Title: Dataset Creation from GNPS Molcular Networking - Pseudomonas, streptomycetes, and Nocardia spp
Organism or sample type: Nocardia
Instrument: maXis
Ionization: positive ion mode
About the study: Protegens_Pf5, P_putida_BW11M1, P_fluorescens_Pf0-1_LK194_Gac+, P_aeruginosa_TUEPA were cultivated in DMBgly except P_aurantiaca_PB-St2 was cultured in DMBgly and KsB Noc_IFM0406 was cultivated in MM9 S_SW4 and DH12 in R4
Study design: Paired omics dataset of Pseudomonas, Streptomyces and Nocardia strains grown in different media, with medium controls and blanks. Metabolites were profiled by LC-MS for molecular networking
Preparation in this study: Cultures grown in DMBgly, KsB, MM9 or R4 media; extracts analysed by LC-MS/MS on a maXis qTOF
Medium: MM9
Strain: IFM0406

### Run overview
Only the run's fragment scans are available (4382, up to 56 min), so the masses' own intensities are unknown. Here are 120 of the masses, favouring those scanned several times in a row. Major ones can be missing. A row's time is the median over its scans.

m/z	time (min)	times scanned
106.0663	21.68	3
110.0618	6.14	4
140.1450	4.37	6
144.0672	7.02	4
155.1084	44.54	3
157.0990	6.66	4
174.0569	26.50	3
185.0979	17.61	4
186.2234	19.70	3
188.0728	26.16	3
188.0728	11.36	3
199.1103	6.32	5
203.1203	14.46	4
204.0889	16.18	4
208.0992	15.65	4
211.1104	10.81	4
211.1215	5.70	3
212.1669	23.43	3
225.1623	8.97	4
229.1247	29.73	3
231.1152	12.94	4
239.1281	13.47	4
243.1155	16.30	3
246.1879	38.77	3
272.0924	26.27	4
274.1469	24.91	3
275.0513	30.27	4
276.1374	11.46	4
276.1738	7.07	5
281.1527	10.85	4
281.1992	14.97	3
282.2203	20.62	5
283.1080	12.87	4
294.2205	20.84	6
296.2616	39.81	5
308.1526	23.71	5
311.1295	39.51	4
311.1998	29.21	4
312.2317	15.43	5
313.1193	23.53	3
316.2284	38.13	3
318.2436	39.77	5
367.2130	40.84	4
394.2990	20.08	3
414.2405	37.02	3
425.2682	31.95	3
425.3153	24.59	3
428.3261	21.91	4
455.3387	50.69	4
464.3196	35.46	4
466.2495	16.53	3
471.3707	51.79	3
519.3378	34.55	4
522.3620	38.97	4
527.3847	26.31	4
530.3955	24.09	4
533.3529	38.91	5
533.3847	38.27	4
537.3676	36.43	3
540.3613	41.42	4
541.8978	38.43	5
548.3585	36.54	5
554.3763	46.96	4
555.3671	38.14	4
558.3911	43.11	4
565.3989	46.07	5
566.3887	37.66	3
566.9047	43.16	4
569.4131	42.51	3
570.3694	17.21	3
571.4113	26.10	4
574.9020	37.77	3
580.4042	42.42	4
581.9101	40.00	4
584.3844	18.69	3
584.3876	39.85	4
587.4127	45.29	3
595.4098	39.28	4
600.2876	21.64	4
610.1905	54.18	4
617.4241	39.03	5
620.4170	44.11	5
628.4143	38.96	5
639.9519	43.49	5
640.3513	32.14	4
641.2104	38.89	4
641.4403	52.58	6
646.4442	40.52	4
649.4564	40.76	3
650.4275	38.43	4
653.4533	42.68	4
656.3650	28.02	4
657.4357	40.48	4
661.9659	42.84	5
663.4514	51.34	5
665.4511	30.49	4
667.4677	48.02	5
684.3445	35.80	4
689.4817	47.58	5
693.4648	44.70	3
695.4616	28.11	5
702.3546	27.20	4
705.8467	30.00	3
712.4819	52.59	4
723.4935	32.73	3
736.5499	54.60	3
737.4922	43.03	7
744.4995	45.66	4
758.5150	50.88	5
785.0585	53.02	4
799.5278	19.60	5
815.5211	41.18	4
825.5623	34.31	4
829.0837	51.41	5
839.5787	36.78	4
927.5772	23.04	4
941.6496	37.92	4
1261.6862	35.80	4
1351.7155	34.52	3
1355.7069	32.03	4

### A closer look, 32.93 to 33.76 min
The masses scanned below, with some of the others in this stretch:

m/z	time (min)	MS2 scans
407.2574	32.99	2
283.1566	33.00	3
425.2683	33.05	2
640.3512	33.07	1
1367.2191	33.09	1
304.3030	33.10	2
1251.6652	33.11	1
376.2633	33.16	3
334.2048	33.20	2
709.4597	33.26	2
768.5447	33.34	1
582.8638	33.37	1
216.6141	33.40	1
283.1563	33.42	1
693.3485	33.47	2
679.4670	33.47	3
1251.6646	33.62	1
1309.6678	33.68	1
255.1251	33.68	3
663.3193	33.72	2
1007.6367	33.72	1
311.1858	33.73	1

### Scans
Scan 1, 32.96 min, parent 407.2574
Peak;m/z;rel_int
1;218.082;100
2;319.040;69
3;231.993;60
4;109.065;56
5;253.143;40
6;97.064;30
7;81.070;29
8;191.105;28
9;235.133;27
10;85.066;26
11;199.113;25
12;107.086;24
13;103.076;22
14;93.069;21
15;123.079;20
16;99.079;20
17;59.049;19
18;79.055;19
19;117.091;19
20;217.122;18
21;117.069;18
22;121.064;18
Small ions: 107.086 C8H11+, 103.076 C5H11O2+, 93.069 C7H9+, 85.066 C5H9O+, 81.070 C6H9+. No confident formula. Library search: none.

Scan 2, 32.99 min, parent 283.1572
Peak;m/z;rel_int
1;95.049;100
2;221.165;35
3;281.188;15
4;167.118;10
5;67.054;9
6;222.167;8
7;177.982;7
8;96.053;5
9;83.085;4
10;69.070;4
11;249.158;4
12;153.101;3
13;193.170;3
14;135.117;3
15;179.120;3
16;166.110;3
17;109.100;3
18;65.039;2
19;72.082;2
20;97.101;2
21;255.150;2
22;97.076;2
Ion formula probably C15H23O5+.

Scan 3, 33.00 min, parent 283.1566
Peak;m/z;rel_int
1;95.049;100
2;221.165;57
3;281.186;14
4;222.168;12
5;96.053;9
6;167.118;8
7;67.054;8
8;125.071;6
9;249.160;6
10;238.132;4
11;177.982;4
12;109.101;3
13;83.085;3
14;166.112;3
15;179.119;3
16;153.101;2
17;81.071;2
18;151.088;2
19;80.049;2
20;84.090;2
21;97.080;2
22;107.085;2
Ion formula probably C15H23O5+.

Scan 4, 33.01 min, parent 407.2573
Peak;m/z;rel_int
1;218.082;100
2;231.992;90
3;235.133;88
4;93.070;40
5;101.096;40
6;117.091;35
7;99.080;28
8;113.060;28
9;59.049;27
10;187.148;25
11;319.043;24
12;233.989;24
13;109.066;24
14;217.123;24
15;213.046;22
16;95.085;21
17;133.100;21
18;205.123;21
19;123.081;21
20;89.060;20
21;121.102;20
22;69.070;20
Small ions: 113.060 C6H9O2+, 109.066 C7H9O+, 95.085 C7H11+, 93.070 C7H9+, 59.049 C3H7O+. No confident formula. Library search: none.

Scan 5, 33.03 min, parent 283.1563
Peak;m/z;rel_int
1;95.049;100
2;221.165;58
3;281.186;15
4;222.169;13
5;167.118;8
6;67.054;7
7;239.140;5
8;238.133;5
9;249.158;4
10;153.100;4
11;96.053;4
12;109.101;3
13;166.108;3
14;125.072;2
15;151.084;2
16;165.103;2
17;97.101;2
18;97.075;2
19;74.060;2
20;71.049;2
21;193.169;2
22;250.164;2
Ion formula probably C15H23O5+.

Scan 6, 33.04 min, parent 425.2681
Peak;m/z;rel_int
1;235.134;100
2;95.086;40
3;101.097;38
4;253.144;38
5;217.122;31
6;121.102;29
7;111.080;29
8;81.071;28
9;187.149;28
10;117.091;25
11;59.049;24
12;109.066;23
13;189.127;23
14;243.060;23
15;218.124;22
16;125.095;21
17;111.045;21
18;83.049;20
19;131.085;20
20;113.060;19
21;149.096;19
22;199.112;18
Small ions: 121.102 C9H13+, 109.066 C7H9O+, 95.086 C7H11+, 81.071 C6H9+, 59.049 C3H7O+. Candidate ion formulas, none certain: C22H37N2O6+, score 0.29. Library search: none.

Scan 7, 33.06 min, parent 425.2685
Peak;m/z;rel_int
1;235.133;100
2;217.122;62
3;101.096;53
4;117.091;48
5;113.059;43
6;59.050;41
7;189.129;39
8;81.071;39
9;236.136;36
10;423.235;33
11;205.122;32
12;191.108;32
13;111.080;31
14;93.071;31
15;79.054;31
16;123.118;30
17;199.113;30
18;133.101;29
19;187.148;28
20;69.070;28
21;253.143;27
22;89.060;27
Small ions: 133.101 C10H13+, 93.071 C7H9+, 81.071 C6H9+, 79.054 C6H7+, 59.050 C3H7O+. Candidate ion formulas, none certain: C22H37N2O6+, score 0.19. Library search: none.

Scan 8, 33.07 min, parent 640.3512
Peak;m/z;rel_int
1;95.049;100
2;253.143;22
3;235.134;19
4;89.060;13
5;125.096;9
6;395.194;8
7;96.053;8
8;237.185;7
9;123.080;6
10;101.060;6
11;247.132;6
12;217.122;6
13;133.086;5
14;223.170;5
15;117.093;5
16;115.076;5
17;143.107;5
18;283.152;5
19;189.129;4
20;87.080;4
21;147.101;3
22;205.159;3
Ion formula probably C29H55NO12P+. The call may need more than this one scan.

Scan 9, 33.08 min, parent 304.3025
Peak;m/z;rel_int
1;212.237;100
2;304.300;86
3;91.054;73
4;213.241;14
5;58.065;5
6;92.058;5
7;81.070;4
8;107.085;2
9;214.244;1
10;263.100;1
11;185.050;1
Benzododecinium, CCCCCCCCCCCC[N+](C)(C)Cc1ccccc1 or a close isomer (C21H38N, [M]+). Class: Benzene and substituted derivatives.

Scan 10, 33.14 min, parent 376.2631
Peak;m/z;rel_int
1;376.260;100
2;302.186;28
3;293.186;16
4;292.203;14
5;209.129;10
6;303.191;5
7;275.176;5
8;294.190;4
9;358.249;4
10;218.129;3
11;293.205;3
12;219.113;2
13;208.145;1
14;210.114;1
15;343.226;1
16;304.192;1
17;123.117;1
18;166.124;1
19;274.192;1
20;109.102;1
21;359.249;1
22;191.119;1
Neutral losses: H2O to 358.249. [M+H]+ of C21H33N3O3, probably CC(C)(C)C(=O)Nc1cc(NC(=O)C(C)(C)C)cc(NC(=O)C(C)(C)C)c1.
Ranked candidates for C21H33N3O3 [M+H]+: 0.75 CC(C)(C)C(=O)Nc1cc(NC(=O)C(C)(C)C)cc(NC(=O)C(C)(C)C)c1 | 0.25 not listed

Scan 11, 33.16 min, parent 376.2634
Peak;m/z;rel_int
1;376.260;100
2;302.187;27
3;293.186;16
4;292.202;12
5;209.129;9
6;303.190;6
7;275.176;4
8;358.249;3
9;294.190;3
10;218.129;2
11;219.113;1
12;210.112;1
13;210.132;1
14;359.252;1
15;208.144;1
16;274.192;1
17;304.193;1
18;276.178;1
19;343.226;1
Neutral losses: H2O to 358.249. [M+H]+ of C21H33N3O3, probably CC(C)(C)C(=O)Nc1cc(NC(=O)C(C)(C)C)cc(NC(=O)C(C)(C)C)c1.
Ranked candidates for C21H33N3O3 [M+H]+: 0.75 CC(C)(C)C(=O)Nc1cc(NC(=O)C(C)(C)C)cc(NC(=O)C(C)(C)C)c1 | 0.25 not listed

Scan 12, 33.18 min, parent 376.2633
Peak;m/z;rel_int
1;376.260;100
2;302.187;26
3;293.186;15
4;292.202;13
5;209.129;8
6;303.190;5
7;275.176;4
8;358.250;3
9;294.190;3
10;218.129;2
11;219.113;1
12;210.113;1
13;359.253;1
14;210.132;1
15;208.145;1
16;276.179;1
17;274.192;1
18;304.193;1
Neutral losses: H2O to 358.250. [M+H]+ of C21H33N3O3, probably CC(C)(C)C(=O)Nc1cc(NC(=O)C(C)(C)C)cc(NC(=O)C(C)(C)C)c1.
Ranked candidates for C21H33N3O3 [M+H]+: 0.75 CC(C)(C)C(=O)Nc1cc(NC(=O)C(C)(C)C)cc(NC(=O)C(C)(C)C)c1 | 0.25 not listed

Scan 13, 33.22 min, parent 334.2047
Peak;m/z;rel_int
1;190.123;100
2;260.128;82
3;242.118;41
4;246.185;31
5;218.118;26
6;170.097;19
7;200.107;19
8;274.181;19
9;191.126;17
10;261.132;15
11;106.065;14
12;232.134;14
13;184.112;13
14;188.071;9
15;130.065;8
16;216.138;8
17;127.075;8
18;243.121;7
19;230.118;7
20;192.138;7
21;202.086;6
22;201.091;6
C19H28NO4+; most likely C19H27NO4 as [M+H]+. No structure assigned.

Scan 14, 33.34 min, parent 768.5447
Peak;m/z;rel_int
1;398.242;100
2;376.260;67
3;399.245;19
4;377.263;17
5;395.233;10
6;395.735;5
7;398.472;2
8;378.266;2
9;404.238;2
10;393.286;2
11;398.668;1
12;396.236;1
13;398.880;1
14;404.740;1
Ion formula probably C42H70N7O6+. Another ion of the same compound would help confirm this.

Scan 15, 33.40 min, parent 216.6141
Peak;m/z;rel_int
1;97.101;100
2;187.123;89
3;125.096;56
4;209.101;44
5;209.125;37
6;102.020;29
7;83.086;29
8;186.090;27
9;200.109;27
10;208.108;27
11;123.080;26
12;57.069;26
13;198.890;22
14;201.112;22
No confident formula. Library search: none.

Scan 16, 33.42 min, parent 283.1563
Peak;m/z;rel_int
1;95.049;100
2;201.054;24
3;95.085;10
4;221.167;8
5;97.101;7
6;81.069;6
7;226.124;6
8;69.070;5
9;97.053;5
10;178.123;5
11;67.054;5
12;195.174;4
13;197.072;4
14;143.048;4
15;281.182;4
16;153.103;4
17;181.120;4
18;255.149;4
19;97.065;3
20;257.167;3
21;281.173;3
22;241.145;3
C15H23O5+; most likely C15H22O5 as [M+H]+. No structure assigned.

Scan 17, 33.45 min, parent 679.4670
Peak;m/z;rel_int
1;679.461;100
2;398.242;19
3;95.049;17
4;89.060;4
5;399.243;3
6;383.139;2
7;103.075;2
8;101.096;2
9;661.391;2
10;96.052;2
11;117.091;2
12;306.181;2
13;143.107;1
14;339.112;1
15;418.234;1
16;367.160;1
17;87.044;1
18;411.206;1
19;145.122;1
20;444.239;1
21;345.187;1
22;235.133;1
Small ions: 89.060 C4H9O2+, 87.044 C4H7O2+. Often a marker: 89.060 (polyethylene glycol unit); isomers are possible. No confident formula. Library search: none.

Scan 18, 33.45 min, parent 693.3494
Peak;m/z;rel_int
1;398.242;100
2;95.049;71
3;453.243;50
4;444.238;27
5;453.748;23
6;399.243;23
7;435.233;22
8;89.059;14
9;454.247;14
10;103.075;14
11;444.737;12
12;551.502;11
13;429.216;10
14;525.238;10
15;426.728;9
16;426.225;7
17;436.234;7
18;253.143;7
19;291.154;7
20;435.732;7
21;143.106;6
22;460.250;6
Small ions: 89.059 C4H9O2+. No confident formula. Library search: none.

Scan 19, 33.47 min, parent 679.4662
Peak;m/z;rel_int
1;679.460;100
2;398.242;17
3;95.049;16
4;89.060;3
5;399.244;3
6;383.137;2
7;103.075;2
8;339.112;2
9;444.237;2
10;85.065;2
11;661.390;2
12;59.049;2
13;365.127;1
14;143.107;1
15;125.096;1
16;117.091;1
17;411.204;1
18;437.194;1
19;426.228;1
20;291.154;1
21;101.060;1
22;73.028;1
Small ions: 89.060 C4H9O2+, 73.028 C3H5O2+, 59.049 C3H7O+. Often a marker: 89.060 (polyethylene glycol unit); isomers are possible. No confident formula. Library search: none.

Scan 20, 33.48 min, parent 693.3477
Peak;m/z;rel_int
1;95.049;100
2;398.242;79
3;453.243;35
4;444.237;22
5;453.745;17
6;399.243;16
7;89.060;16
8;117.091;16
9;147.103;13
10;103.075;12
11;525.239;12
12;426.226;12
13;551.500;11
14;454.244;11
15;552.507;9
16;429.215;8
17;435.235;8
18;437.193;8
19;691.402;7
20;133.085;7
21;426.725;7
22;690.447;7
Small ions: 89.060 C4H9O2+. Often a marker: 89.060 (polyethylene glycol unit); isomers are possible. No confident formula. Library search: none.

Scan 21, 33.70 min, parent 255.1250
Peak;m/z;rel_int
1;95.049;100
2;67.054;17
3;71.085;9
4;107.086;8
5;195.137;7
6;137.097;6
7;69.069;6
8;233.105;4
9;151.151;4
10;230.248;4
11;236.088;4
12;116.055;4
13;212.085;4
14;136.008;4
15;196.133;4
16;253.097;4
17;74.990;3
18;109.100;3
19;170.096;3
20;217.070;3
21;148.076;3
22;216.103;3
C13H19O5+; most likely C13H18O5 as [M+H]+. No structure assigned.

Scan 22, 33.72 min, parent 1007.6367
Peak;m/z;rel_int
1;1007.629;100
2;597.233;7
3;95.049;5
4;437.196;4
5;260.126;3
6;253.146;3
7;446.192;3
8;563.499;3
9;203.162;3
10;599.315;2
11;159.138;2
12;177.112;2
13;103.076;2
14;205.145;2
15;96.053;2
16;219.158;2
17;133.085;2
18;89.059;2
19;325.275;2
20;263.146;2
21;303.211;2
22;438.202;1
Small ions: 103.076 C5H11O2+, 89.059 C4H9O2+. Often a marker: 89.059 (polyethylene glycol unit); isomers are possible. No confident formula. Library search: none.

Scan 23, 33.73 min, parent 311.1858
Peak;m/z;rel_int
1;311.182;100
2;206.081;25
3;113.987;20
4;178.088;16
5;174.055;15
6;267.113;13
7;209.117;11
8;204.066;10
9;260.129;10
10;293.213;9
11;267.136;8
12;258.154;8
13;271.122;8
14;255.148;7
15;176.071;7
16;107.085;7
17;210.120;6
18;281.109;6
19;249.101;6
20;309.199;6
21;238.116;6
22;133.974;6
No confident formula. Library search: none.

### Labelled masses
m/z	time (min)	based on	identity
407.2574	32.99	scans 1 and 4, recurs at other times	unlabelled (perhaps background, or a peak's tail)
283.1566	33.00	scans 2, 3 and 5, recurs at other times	tentatively C15H23O5+ (perhaps background, or a peak's tail)
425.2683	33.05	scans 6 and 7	unlabelled
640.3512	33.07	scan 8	tentatively C29H55NO12P+
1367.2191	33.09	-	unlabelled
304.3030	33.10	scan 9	Benzododecinium or an isomer, C21H38N [M]+, usually a lab contaminant
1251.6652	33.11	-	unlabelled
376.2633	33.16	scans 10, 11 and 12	likely CC(C)(C)C(=O)Nc1cc(NC(=O)C(C)(C)C)cc(NC(=O)C(C)(C)C)c1, C21H33N3O3 [M+H]+, usually a lab contaminant
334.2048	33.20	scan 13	probably C19H27NO4 [M+H]+
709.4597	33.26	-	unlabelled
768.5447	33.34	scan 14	tentatively C42H70N7O6+
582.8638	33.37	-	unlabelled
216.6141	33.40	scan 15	unlabelled
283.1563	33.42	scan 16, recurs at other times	probably C15H22O5 [M+H]+ (perhaps background, or a peak's tail)
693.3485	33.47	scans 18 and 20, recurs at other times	unlabelled (perhaps background, or a peak's tail)
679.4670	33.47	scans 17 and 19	unlabelled
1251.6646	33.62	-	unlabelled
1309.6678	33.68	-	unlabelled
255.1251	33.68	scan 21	probably C13H18O5 [M+H]+
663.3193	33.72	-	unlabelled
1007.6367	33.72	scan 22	unlabelled
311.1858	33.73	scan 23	unlabelled